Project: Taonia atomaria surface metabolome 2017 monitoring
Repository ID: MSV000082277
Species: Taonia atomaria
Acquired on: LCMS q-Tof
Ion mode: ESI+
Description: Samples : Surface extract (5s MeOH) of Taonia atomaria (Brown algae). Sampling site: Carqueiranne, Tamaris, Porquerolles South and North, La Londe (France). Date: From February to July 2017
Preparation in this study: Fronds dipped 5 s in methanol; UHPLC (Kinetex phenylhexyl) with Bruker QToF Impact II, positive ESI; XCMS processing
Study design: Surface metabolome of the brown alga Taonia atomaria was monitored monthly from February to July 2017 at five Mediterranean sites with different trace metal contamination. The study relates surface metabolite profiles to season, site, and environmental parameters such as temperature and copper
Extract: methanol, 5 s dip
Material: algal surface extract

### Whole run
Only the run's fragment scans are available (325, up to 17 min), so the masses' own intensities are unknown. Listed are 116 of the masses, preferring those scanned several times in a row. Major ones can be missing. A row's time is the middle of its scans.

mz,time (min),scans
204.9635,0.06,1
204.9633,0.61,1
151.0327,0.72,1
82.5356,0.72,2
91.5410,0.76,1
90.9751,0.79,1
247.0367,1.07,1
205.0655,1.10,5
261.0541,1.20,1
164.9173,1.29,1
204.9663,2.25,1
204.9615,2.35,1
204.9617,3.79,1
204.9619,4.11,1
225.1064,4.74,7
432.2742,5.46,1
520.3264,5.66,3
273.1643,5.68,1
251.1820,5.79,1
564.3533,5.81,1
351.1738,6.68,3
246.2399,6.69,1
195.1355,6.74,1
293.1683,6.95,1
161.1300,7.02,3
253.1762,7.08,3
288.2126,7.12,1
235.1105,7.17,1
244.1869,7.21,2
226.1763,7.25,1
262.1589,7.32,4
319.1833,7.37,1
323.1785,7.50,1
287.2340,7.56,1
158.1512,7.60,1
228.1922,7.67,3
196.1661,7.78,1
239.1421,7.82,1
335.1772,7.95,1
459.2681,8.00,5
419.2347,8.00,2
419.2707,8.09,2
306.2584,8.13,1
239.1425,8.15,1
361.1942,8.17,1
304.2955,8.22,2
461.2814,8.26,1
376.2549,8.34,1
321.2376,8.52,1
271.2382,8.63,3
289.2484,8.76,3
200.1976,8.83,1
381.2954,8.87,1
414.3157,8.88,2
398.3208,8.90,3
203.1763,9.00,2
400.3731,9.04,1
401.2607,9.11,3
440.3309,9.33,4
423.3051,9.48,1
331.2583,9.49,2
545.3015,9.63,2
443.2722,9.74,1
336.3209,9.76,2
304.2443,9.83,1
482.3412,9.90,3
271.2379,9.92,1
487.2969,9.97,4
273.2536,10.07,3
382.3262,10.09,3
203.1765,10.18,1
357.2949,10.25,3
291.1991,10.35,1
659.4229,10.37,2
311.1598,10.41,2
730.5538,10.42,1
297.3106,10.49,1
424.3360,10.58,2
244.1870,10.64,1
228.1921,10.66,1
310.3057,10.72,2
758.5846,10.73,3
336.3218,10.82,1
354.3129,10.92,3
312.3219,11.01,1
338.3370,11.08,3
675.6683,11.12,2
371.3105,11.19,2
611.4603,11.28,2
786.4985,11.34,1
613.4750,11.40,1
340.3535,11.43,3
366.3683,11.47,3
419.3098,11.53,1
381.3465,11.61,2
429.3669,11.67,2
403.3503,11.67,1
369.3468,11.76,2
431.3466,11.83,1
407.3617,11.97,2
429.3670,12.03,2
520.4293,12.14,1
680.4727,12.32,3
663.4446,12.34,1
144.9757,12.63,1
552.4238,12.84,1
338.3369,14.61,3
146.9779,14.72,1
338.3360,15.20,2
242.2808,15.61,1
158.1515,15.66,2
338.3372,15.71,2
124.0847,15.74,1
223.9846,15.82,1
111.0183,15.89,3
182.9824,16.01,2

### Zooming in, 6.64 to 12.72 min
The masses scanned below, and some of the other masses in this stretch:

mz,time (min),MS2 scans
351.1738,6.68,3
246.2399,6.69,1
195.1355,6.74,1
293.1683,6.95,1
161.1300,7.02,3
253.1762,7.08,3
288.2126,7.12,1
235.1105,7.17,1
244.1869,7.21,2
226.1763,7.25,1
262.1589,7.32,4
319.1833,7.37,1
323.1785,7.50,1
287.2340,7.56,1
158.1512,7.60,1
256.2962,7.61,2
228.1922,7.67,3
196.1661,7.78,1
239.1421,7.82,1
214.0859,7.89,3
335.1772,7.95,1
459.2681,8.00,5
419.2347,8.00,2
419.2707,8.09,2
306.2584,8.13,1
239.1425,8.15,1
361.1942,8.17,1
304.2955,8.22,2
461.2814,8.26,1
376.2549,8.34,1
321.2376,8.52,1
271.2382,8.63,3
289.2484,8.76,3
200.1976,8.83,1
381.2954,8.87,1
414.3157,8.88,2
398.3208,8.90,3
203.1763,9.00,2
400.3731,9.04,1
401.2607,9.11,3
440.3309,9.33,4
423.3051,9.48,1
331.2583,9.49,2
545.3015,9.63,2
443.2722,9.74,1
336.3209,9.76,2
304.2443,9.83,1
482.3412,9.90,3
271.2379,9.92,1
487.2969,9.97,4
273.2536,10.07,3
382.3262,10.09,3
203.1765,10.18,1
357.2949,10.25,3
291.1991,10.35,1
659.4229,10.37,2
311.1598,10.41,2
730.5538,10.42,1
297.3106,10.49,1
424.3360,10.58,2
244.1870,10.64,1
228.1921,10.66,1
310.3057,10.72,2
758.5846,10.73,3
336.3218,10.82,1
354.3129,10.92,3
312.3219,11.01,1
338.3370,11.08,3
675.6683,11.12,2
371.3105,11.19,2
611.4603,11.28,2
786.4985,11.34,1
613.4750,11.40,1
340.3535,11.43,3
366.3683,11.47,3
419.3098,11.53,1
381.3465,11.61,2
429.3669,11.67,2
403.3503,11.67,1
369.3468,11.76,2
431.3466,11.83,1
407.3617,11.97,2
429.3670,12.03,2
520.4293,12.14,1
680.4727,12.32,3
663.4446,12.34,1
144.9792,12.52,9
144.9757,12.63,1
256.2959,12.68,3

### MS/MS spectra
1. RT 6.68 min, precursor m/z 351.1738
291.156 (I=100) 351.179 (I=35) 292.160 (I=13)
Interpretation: Ion formula probably C17H28NaO6+.
Peaks: 291.156 C15H24NaO4+ (loss of C2H4O2) | 351.179 C17H28NaO6+ (precursor)

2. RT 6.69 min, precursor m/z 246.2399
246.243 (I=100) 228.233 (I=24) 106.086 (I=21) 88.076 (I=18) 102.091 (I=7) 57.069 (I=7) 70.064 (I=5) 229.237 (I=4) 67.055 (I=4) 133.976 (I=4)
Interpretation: Ion C14H32NO2+, likely [M+H]+ of C14H31NO2; structure open.
Possible structures (probability): 2-[decyl(2-hydroxyethyl)amino]ethanol, CCCCCCCCCCN(CCO)CCO as [M+H]+ (0.40) | Myristic acid, CCCCCCCCCCCCCC(=O)O as [M+NH4]+ (0.06) | something else (0.54)
Peaks: 57.069 C4H9+ | 88.076 C4H10NO+ | 102.091 C5H12NO+ | 106.086 C4H12NO2+ | 228.233 C14H30NO+ (loss of H2O) | 246.243 C14H32NO2+ (precursor)

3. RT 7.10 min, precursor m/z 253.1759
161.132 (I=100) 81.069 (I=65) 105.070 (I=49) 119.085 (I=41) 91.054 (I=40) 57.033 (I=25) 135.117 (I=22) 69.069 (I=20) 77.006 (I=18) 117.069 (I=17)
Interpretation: Ion formula probably C15H25O3+.
Peaks: 57.033 C3H5O+ | 69.069 C5H9+ | 81.069 C6H9+ | 91.054 C7H7+ | 105.070 C8H9+ | 117.069 C9H9+ | 119.085 C9H11+ | 135.117 C10H15+ | 161.132 C12H17+ (loss of C3H8O3)

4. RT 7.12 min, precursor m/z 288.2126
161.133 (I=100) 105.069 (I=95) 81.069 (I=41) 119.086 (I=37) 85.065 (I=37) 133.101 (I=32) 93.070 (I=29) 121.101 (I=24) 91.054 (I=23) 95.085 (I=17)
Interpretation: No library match. No confident formula. Low-mass fragments fit 81.069 C6H9+.

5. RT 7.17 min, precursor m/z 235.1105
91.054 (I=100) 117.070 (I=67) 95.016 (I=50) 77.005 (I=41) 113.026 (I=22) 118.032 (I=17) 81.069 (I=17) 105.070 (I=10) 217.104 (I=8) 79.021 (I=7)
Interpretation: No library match. No confident formula. Low-mass fragments fit 117.070 C9H9+, 105.070 C8H9+, 91.054 C7H7+, 81.069 C6H9+. Possible markers: 91.054 (benzyl or tropylium).

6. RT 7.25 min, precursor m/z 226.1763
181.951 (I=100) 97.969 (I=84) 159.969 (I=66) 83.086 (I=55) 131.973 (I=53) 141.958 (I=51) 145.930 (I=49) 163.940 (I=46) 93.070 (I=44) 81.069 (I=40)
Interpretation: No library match. No confident formula.

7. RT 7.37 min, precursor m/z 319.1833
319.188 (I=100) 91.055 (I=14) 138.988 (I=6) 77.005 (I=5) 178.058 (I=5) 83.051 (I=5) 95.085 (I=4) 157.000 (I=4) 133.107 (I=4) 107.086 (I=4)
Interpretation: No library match. No confident formula. Low-mass fragments fit 107.086 C8H11+, 95.085 C7H11+, 91.055 C7H7+. Possible markers: 91.055 (benzyl or tropylium).

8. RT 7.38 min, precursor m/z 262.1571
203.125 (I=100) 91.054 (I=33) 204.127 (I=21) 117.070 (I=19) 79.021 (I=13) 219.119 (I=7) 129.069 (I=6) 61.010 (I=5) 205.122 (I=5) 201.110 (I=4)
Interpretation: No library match. No confident formula. Low-mass fragments fit 129.069 C10H9+, 117.070 C9H9+, 91.054 C7H7+. Possible markers: 91.054 (benzyl or tropylium).

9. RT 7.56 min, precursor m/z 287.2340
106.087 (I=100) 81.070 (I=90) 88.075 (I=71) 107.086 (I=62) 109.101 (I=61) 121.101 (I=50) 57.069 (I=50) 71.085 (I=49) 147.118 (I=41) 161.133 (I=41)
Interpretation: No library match. No confident formula. Low-mass fragments fit 121.101 C9H13+, 109.101 C8H13+, 107.086 C8H11+, 106.087 C4H12NO2+, 88.075 C4H10NO+, 81.070 C6H9+, 71.085 C5H11+, 57.069 C4H9+.

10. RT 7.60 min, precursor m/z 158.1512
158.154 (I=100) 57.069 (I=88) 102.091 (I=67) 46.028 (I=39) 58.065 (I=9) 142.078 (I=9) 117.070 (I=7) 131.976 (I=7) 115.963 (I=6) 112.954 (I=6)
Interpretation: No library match. No confident formula.

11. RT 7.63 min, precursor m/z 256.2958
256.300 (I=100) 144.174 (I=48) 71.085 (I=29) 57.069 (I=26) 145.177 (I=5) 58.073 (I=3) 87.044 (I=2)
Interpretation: Ion formula probably C17H38N+.
Peaks: 57.069 C4H9+ | 71.085 C5H11+ | 144.174 C9H22N+ | 256.300 C17H38N+ (precursor)

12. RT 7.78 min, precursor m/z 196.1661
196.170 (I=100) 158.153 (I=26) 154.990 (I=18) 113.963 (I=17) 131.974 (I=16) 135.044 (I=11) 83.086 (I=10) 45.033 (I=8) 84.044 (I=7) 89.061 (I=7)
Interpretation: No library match. No confident formula. Low-mass fragments fit 45.033 C2H5O+.

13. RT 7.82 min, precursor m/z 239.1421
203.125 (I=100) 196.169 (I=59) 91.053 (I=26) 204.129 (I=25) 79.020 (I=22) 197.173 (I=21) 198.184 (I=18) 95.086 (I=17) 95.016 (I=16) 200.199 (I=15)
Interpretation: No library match. No confident formula.

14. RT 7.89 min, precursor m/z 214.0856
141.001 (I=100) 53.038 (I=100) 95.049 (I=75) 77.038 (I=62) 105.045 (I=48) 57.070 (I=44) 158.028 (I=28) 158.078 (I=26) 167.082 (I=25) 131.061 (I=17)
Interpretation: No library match. No confident formula. Low-mass fragments fit 105.045 C6H5N2+, 95.049 C6H7O+, 77.038 C6H5+, 57.070 C4H9+, 53.038 C4H5+.

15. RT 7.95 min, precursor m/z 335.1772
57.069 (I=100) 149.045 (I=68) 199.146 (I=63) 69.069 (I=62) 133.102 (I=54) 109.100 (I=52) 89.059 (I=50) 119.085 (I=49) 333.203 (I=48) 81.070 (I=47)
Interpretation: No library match. No confident formula. Low-mass fragments fit 133.102 C10H13+, 119.085 C9H11+, 109.100 C8H13+, 89.059 C4H9O2+, 81.070 C6H9+, 57.069 C4H9+. Possible markers: 89.059 (polyethylene glycol unit).

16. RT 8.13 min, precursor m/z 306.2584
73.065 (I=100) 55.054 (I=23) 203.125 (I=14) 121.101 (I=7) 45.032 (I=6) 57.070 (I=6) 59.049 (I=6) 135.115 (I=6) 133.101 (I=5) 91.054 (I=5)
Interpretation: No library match. No confident formula. Low-mass fragments fit 91.054 C7H7+, 59.049 C3H7O+, 57.070 C4H9+, 55.054 C4H7+.

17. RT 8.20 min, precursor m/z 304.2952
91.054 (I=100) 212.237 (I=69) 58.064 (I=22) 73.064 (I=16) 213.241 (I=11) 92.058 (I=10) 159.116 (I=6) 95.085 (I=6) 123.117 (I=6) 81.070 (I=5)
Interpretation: Likely Benzododecinium, CCCCCCCCCCCC[N+](C)(C)Cc1ccccc1 or a close isomer (C21H38N, [M]+). Class: Benzene and substituted derivatives.
Peaks: 58.064 C3H8N+ | 81.070 C6H9+ | 91.054 C7H7+ | 95.085 C7H11+ | 123.117 C9H15+ | 212.237 C14H30N+ (loss of C7H8)

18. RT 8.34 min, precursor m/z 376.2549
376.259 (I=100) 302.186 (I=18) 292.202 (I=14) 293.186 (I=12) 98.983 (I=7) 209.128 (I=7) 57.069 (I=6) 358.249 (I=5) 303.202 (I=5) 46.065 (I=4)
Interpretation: [M+H]+ of C21H33N3O3; best candidate, uncertain: CC(C)(C)C(=O)Nc1cc(NC(=O)C(C)(C)C)cc(NC(=O)C(C)(C)C)c1. This scan alone may not settle the call.
Possible structures for C21H33N3O3 [M+H]+ (probability): CC(C)(C)C(=O)Nc1cc(NC(=O)C(C)(C)C)cc(NC(=O)C(C)(C)C)c1 (0.63) | something else (0.37)
Peaks: 46.065 C2H8N+ | 57.069 C4H9+ | 209.128 C11H17N2O2+ | 292.202 C16H26N3O2+ (loss of C5H8O) | 293.186 C16H25N2O3+ (loss of C5H9N) | 302.186 C17H24N3O2+ (loss of C4H10O) | 358.249 C21H32N3O2+ (loss of H2O) | 376.259 C21H34N3O3+ (precursor)

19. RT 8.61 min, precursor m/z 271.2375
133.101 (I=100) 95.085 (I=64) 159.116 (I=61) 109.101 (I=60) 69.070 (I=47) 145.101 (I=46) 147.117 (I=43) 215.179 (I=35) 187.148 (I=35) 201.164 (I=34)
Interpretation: Ion formula probably C20H31+.
Peaks: 69.070 C5H9+ | 95.085 C7H11+ | 109.101 C8H13+ | 133.101 C10H13+ | 145.101 C11H13+ | 147.117 C11H15+ | 159.116 C12H15+ | 187.148 C14H19+ (loss of C6H12) | 201.164 C15H21+ (loss of C5H10) | 215.179 C16H23+ (loss of C4H8)

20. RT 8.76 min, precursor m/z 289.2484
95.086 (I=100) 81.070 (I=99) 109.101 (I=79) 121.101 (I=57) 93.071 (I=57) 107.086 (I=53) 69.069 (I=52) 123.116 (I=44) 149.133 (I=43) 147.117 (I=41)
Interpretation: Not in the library, but it fragments like b-Caryophyllene oxide (C=C1CCC2OC2(C)CCC2C1CC2(C)C) offset by +68.0626 = +C5H8. 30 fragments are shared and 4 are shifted. Likely C20H32O, observed as [M+H]+. The formula is firmer than the structure.
Peaks: 69.069 C5H9+ | 81.070 C6H9+ | 93.071 C7H9+ | 95.086 C7H11+ | 107.086 C8H11+ | 109.101 C8H13+ | 121.101 C9H13+ | 123.116 C9H15+ | 147.117 C11H15+ | 149.133 C11H17+

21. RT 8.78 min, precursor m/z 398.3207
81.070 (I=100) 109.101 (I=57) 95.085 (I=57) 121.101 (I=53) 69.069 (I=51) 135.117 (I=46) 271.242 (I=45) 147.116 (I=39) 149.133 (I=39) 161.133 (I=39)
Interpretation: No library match. No confident formula. Low-mass fragments fit 161.133 C12H17+, 149.133 C11H17+, 147.116 C11H15+, 135.117 C10H15+, 121.101 C9H13+, 109.101 C8H13+, 95.085 C7H11+, 81.070 C6H9+, 69.069 C5H9+.

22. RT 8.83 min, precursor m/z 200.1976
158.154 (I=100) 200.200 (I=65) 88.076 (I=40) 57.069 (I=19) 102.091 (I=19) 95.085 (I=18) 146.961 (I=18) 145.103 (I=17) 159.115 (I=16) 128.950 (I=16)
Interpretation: Ion C12H26NO+, likely [M+H]+ of C12H25NO; structure open.
Peaks: 57.069 C4H9+ | 88.076 C4H10NO+ | 95.085 C7H11+ | 102.091 C5H12NO+ (loss of C7H14) | 158.154 C9H20NO+ (loss of C3H6) | 200.200 C12H26NO+ (precursor)

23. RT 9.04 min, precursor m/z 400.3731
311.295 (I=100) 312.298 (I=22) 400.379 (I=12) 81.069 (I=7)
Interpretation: [M]+ of C24H50NO3; a weak lead is 2-hydroxyethyl-dimethyl-(2-octadecanoyloxyethyl)azanium, CCCCCCCCCCCCCCCCCC(=O)OCC[N+](C)(C)CCO or something close to it.
Peaks: 81.069 C6H9+ | 311.295 C20H39O2+ (loss of C4H11NO) | 400.379 C24H50NO3+ (precursor)

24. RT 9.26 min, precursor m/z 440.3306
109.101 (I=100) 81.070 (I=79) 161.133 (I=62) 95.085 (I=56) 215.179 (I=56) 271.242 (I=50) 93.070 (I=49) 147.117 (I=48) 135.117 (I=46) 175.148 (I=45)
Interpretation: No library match. Ranked ion formulas (unconfirmed): C29H46NS+, score 0.09. Low-mass fragments fit 161.133 C12H17+, 147.117 C11H15+, 135.117 C10H15+, 109.101 C8H13+, 95.085 C7H11+, 93.070 C7H9+, 81.070 C6H9+.

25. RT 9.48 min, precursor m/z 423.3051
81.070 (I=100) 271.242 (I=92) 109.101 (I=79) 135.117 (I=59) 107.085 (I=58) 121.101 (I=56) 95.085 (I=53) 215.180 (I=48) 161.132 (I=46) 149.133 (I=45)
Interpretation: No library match. Ranked ion formulas (unconfirmed): C25H43O5+, score 0.46. Low-mass fragments fit 161.132 C12H17+, 149.133 C11H17+, 135.117 C10H15+, 121.101 C9H13+, 109.101 C8H13+, 107.085 C8H11+, 95.085 C7H11+, 81.070 C6H9+.

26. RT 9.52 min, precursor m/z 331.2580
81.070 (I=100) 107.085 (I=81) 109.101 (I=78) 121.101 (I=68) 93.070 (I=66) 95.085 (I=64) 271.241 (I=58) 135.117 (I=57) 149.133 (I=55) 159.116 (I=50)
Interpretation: Ion C22H35O2+, likely [M+H]+ of C22H34O2; structure open.
Peaks: 81.070 C6H9+ | 93.070 C7H9+ | 95.085 C7H11+ | 107.085 C8H11+ | 109.101 C8H13+ | 121.101 C9H13+ | 135.117 C10H15+ | 149.133 C11H17+ | 159.116 C12H15+ | 271.241 C20H31+ (loss of C2H4O2)

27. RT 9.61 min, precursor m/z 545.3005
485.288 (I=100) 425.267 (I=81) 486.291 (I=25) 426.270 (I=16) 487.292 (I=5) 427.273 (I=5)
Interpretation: Ion formula probably C29H46NaO8+.
Possible structures for C29H46O8 [M+Na]+ (probability): COC(=O)CCC(C)C1CCC2C3C(O)C(O)C4CC(OC(C)=O)CCC4(C)C3CC(OC(C)=O)C12C (0.14) | COCOC1CCC2(C)C(C1)CC(OC(C)=O)C1C2CC(OC(C)=O)C2(C)C1CCC2C1(C)OCCO1 (0.06) | COC(=O)CCC(C)C1CCC2C3C(OC(C)=O)CC4CC(O)CC(O)C4(C)C3CC(OC(C)=O)C12C (0.05) | COC(=O)CCC(C)C1(O)CCC2C3C(OC(C)=O)CC4(O)CC(OC(C)=O)CCC4(C)C3CCC21C (0.04) | something else (0.71)
Peaks: 485.288 C27H42NaO6+ (loss of C2H4O2)

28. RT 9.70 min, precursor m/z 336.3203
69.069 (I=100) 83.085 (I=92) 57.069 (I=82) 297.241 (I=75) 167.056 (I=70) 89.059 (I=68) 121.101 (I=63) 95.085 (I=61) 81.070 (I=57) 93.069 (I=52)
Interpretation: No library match. No confident formula. Low-mass fragments fit 121.101 C9H13+, 95.085 C7H11+, 93.069 C7H9+, 89.059 C4H9O2+, 83.085 C6H11+, 81.070 C6H9+, 69.069 C5H9+, 57.069 C4H9+. Possible markers: 89.059 (polyethylene glycol unit).

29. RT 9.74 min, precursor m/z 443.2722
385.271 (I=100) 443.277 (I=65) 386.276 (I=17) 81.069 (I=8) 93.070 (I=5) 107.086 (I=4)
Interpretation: Ion formula probably C25H40NaO5+.
Peaks: 81.069 C6H9+ | 93.070 C7H9+ | 107.086 C8H11+ | 443.277 C25H40NaO5+ (precursor)

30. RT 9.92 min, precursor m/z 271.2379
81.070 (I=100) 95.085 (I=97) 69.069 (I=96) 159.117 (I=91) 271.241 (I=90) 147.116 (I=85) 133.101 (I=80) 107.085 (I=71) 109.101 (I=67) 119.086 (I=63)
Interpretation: Ion formula probably C20H31+.
Peaks: 69.069 C5H9+ | 81.070 C6H9+ | 95.085 C7H11+ | 107.085 C8H11+ | 109.101 C8H13+ | 119.086 C9H11+ | 133.101 C10H13+ | 147.116 C11H15+ | 159.117 C12H15+ | 271.241 C20H31+ (precursor)

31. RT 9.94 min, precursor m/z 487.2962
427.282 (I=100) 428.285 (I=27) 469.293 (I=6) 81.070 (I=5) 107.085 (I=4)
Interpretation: Ion C27H44NaO6+, likely [M+Na]+ of C27H44O6; structure open. Another ion of the same compound would help confirm this.
Peaks: 81.070 C6H9+ | 107.085 C8H11+ | 427.282 C25H40NaO4+ (loss of C2H4O2) | 469.293 C27H42NaO5+ (loss of H2O)

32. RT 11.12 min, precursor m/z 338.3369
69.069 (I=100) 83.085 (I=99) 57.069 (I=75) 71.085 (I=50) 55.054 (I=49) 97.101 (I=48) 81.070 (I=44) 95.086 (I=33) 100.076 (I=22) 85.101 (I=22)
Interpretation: A weak lead: FA 22:1 amide, C22H43NO, [M+H]+.
Peaks: 55.054 C4H7+ | 57.069 C4H9+ | 69.069 C5H9+ | 71.085 C5H11+ | 81.070 C6H9+ | 83.085 C6H11+ | 85.101 C6H13+ | 95.086 C7H11+ | 97.101 C7H13+ | 100.076 C5H10NO+

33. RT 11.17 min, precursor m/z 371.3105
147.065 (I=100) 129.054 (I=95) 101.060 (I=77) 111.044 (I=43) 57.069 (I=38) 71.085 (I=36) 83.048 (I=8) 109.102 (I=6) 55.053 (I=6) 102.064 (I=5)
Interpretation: [M+H]+ of C22H42O4, probably Di(2-ethylhexyl) adipate, CCCCC(CC)COC(=O)CCCCC(=O)OCC(CC)CCCC. Class: Fatty Acyls.
Possible structures for C22H42O4 [M+H]+ (probability): Di(2-ethylhexyl) adipate, CCCCC(CC)COC(=O)CCCCC(=O)OCC(CC)CCCC (0.88) | something else (0.12)
Peaks: 55.053 C4H7+ | 57.069 C4H9+ from *CCCC | 71.085 C5H11+ | 83.048 C5H7O+ | 101.060 C5H9O2+ | 109.102 C8H13+ | 111.044 C6H7O2+ | 129.054 C6H9O3+ | 147.065 C6H11O4+

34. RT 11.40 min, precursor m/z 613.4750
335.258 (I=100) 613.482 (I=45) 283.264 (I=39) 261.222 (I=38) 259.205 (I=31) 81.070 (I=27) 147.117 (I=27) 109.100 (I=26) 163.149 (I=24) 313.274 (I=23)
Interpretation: Ion formula probably C39H65O5+.
Peaks: 81.070 C6H9+ | 109.100 C8H13+ | 147.117 C11H15+ | 259.205 C18H27O+ | 261.222 C18H29O+ | 283.264 C18H35O2+ | 313.274 C19H37O3+ | 335.258 C21H35O3+ | 613.482 C39H65O5+ (precursor)

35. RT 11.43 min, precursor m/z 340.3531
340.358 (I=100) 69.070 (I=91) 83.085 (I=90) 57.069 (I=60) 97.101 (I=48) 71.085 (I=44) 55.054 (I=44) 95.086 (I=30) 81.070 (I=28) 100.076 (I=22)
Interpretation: Ion formula probably C22H46NO+.
Possible structures for C22H45NO [M+H]+ (probability): Docosanamide, CCCCCCCCCCCCCCCCCCCCCC(N)=O (0.15) | something else (0.85)
Peaks: 55.054 C4H7+ | 57.069 C4H9+ | 69.070 C5H9+ | 71.085 C5H11+ | 81.070 C6H9+ | 83.085 C6H11+ | 95.086 C7H11+ | 97.101 C7H13+ | 100.076 C5H10NO+ | 340.358 C22H46NO+ (precursor)

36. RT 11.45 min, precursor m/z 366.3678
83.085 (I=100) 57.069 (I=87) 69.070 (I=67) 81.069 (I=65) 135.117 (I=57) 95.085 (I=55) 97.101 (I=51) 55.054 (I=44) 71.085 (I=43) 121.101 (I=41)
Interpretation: A weak lead: FA 24:1 amide, C24H47NO, [M+H]+.
Peaks: 55.054 C4H7+ | 57.069 C4H9+ | 69.070 C5H9+ | 71.085 C5H11+ | 81.069 C6H9+ | 83.085 C6H11+ | 95.085 C7H11+ | 97.101 C7H13+ | 121.101 C9H13+ | 135.117 C10H15+

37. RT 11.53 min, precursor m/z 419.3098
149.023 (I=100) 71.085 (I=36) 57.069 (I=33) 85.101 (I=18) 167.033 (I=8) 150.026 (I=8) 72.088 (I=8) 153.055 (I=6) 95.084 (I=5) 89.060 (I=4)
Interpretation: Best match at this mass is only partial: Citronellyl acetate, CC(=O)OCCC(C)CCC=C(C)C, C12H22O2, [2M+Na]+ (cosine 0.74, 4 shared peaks). Ranked ion formulas (unconfirmed): C26H43O4+, score 0.32; C24H44NaO4+, score 0.09. Low-mass fragments fit 153.055 C8H9O3+, 85.101 C6H13+, 71.085 C5H11+, 57.069 C4H9+.

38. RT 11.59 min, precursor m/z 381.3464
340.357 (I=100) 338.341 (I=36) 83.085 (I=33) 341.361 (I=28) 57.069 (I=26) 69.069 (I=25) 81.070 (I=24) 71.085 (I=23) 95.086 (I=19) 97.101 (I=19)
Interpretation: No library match. No confident formula. Low-mass fragments fit 97.101 C7H13+, 95.086 C7H11+, 83.085 C6H11+, 81.070 C6H9+, 71.085 C5H11+, 69.069 C5H9+, 57.069 C4H9+.

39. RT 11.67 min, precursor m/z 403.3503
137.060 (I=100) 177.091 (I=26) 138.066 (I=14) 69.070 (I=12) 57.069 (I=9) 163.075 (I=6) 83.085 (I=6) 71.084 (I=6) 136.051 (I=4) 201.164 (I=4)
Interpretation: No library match. Ranked ion formulas (unconfirmed): C22H47N2O4+, score 0.20. Low-mass fragments fit 83.085 C6H11+, 69.070 C5H9+, 57.069 C4H9+.

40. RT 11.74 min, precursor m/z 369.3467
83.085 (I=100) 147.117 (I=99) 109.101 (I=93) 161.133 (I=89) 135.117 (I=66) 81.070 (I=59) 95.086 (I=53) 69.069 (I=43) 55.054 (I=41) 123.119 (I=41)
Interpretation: [M+H-2H2O]+ of C27H48O2; a weak lead is 5-beta-cholestan-3-beta,6-beta-diol, CC(C)CCCC(C)C1CCC2C3CC(O)C4CC(O)CCC4(C)C3CCC12C or something close to it.
Peaks: 55.054 C4H7+ | 69.069 C5H9+ | 81.070 C6H9+ | 83.085 C6H11+ | 95.086 C7H11+ | 109.101 C8H13+ | 135.117 C10H15+ | 147.117 C11H15+ | 161.133 C12H17+

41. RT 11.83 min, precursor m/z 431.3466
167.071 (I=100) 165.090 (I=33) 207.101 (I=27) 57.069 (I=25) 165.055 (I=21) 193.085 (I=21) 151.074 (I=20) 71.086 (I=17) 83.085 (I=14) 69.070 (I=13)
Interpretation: Ion C28H47O3+, likely [M+H]+ of C28H46O3; structure open.
Possible structures for C28H46O3 [M+H]+ (probability): CC(=CCC1=C(O)C(C)=C(C)C(=O)C1=O)CCCC(C)CCCC(C)CCCC(C)C (0.25) | CC1=C(C)C2=C(CCC(C)(CCCC(C)CCCC(C)CCCC(C)C)O2)C(=O)C1=O (0.19) | 2-hexadecyl-2,7,8-trimethyl-3,4-dihydrochromene-5,6-dione, CCCCCCCCCCCCCCCCC1(C)CCC2=C(O1)C(C)=C(C)C(=O)C2=O (0.03) | something else (0.53)
Peaks: 57.069 C4H9+ | 69.070 C5H9+ | 71.086 C5H11+ | 83.085 C6H11+ | 151.074 C9H11O2+ | 165.055 C9H9O3+ | 167.071 C9H11O3+ | 193.085 C11H13O3+ | 207.101 C12H15O3+

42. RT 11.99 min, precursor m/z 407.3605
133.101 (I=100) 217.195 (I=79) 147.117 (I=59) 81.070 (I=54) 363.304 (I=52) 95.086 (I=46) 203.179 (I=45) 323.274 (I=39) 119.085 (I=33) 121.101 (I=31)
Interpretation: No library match. Ranked ion formulas (unconfirmed): C25H47N2O2+, score 0.63. The first would be C25H46N2O2 as [M+H]+. If C25H47N2O2+: assigned product ions: 217.195 C16H25+, 203.179 C15H23+, 147.117 C11H15+, 133.101 C10H13+, 121.101 C9H13+, 119.085 C9H11+, 95.086 C7H11+, 81.070 C6H9+.

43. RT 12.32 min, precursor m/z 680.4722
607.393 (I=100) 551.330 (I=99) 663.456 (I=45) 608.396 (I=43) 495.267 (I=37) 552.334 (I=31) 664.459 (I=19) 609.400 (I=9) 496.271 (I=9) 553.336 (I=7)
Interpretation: [M+NH4]+ of C42H63O4P, probably Tris(2,4-di-tert-butylphenyl)phosphate, CC(C)(C)c1ccc(OP(=O)(Oc2ccc(C(C)(C)C)cc2C(C)(C)C)Oc2ccc(C(C)(C)C)cc2C(C)(C)C)c(C(C)(C)C)c1. Class: Organic phosphoric acids and derivatives.
Possible structures for C42H63O4P [M+NH4]+ (probability): Tris(2,4-di-tert-butylphenyl)phosphate, CC(C)(C)c1ccc(OP(=O)(Oc2ccc(C(C)(C)C)cc2C(C)(C)C)Oc2ccc(C(C)(C)C)cc2C(C)(C)C)c(C(C)(C)C)c1 (0.80) | something else (0.20)
Peaks: 495.267 C30H40O4P+ | 551.330 C34H48O4P+ | 607.393 C38H56O4P+ (loss of C4H11N) | 663.456 C42H64O4P+ (loss of NH3)

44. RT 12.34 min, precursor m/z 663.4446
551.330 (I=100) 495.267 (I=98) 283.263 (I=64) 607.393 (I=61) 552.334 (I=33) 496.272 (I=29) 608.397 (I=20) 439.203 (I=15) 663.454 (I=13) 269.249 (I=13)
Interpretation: Elutes with scan 43, and the two masses fit one molecule, C42H63O4P, as [M+NH4]+ there and [M+H]+ here. [M+H]+ of C42H63O4P; best candidate, uncertain: Tris(2,4-di-tert-butylphenyl)phosphate, CC(C)(C)c1ccc(OP(=O)(Oc2ccc(C(C)(C)C)cc2C(C)(C)C)Oc2ccc(C(C)(C)C)cc2C(C)(C)C)c(C(C)(C)C)c1. Class: Organic phosphoric acids and derivatives.
Possible structures for C42H63O4P [M+H]+ (probability): Tris(2,4-di-tert-butylphenyl)phosphate, CC(C)(C)c1ccc(OP(=O)(Oc2ccc(C(C)(C)C)cc2C(C)(C)C)Oc2ccc(C(C)(C)C)cc2C(C)(C)C)c(C(C)(C)C)c1 (0.57) | tris(3,5-ditert-butylphenyl) phosphate, CC(C)(C)c1cc(OP(=O)(Oc2cc(C(C)(C)C)cc(C(C)(C)C)c2)Oc2cc(C(C)(C)C)cc(C(C)(C)C)c2)cc(C(C)(C)C)c1 (0.13) | tris(2,5-ditert-butylphenyl) phosphate, CC(C)(C)c1ccc(C(C)(C)C)c(OP(=O)(Oc2cc(C(C)(C)C)ccc2C(C)(C)C)Oc2cc(C(C)(C)C)ccc2C(C)(C)C)c1 (0.04) | something else (0.26)
Peaks: 439.203 C26H32O4P+ | 495.267 C30H40O4P+ | 551.330 C34H48O4P+ | 607.393 C38H56O4P+ (loss of C4H8) | 663.454 C42H64O4P+ (precursor)

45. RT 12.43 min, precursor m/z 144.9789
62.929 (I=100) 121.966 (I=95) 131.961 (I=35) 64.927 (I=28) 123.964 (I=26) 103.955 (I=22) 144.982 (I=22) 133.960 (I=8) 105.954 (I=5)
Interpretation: Likely inorganic or metal-containing ion.

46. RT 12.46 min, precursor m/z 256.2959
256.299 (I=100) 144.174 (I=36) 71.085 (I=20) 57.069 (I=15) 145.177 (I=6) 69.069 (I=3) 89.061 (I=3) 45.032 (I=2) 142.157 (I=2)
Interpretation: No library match. No confident formula.

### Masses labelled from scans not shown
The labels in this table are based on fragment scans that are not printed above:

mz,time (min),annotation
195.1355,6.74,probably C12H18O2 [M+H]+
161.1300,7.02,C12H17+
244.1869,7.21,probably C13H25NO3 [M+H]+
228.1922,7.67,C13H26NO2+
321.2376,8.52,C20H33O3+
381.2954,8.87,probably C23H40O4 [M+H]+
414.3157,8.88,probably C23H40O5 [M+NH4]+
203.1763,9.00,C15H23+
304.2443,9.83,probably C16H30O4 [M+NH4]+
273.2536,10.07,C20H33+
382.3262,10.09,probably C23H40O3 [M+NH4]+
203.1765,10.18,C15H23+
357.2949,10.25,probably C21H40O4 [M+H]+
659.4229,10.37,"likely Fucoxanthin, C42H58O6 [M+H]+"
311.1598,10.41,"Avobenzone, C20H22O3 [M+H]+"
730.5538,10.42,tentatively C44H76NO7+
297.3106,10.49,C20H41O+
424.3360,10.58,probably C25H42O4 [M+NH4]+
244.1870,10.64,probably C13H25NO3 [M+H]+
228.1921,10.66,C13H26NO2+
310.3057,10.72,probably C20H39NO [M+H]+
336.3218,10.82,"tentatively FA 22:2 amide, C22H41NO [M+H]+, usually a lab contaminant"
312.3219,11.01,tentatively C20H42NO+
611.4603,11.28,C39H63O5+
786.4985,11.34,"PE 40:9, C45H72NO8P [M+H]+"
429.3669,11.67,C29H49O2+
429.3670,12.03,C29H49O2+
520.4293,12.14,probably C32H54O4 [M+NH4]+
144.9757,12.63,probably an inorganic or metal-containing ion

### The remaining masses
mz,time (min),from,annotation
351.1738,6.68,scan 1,tentatively C17H28NaO6+
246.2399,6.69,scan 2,probably C14H31NO2 [M+H]+
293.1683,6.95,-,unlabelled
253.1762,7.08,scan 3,tentatively C15H25O3+
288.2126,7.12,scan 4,unlabelled
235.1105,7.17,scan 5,unlabelled
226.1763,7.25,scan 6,unlabelled
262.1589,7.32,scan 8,unlabelled
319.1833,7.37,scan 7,unlabelled
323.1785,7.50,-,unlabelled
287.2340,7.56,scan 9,unlabelled
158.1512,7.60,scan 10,unlabelled
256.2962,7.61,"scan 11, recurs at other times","tentatively C17H38N+ (perhaps background, or a peak's tail)"
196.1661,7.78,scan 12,unlabelled
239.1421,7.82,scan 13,unlabelled
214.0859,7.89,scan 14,unlabelled
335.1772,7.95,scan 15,unlabelled
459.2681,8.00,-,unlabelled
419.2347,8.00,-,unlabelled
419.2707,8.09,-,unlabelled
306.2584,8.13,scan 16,unlabelled
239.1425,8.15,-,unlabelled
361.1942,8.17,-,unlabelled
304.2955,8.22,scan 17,"likely Benzododecinium or an isomer, C21H38N [M]+, usually a lab contaminant"
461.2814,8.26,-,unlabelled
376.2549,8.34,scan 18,"tentatively CC(C)(C)C(=O)Nc1cc(NC(=O)C(C)(C)C)cc(NC(=O)C(C)(C)C)c1, C21H33N3O3 [M+H]+, usually a lab contaminant"
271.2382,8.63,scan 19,tentatively C20H31+
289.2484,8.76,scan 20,probably C20H32O [M+H]+
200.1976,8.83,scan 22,probably C12H25NO [M+H]+
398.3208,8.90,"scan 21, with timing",probably [M+NH4]+ of the molecule that gives 381.2954 (C23H40O4)
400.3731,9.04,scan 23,"tentatively 2-hydroxyethyl-dimethyl-(2-octadecanoyloxyethyl)azanium or an isomer, C24H50NO3 [M]+, usually a lab contaminant"
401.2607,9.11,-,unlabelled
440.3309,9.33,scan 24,unlabelled
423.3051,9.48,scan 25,unlabelled
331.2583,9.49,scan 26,probably C22H34O2 [M+H]+
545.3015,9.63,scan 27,tentatively C29H46NaO8+
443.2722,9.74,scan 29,tentatively C25H40NaO5+
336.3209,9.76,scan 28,unlabelled
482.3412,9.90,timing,probably [M+NH4]+ of the molecule that gives 487.2969 (C27H44O6)
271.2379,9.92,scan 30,tentatively C20H31+
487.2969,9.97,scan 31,probably C27H44O6 [M+Na]+
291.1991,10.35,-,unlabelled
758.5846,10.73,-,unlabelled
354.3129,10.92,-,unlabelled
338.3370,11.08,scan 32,"tentatively FA 22:1 amide, C22H43NO [M+H]+, usually a lab contaminant"
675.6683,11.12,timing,"probably [2M+H]+ of the molecule that gives 338.3370 (tentatively FA 22:1 amide), usually a lab contaminant"
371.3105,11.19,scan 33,"likely Di(2-ethylhexyl) adipate, C22H42O4 [M+H]+, usually a lab contaminant"
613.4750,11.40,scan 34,tentatively C39H65O5+
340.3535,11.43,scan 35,tentatively C22H46NO+
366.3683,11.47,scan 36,"tentatively FA 24:1 amide, C24H47NO [M+H]+, usually a lab contaminant"
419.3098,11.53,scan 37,unlabelled
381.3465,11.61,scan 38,unlabelled
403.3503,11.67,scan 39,unlabelled
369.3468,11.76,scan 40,"tentatively 5-beta-cholestan-3-beta,6-beta-diol or an isomer, C27H48O2 [M+H-2H2O]+"
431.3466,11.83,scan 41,probably C28H46O3 [M+H]+
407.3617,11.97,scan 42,unlabelled
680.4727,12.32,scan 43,"likely Tris(2,4-di-tert-butylphenyl)phosphate, C42H63O4P [M+NH4]+, usually a lab contaminant"
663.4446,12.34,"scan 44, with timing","probably [M+H]+ of the molecule that gives 680.4727 (likely Tris(2,4-di-tert-butylphenyl)phosphate), usually a lab contaminant"
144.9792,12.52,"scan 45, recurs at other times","probably an inorganic or metal-containing ion (perhaps background, or a peak's tail)"
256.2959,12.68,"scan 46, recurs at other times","unlabelled (perhaps background, or a peak's tail)"

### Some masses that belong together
- At 8.87 min, 2 masses probably come from one molecule, C23H40O4: 381.2954 [M+H]+ and 398.3208 [M+NH4]+.
- At 9.97 min, 2 masses probably come from one molecule, C27H44O6: 487.2969 [M+Na]+ and 482.3412 [M+NH4]+.
- At 11.08 min, 2 masses probably come from one molecule, tentatively FA 22:1 amide (C22H43NO), usually a lab contaminant: 338.3370 [M+H]+ and 675.6683 [2M+H]+.
- At 12.32 min, 2 masses probably come from one molecule, likely Tris(2,4-di-tert-butylphenyl)phosphate (C42H63O4P), usually a lab contaminant: 680.4727 [M+NH4]+ and 663.4446 [M+H]+.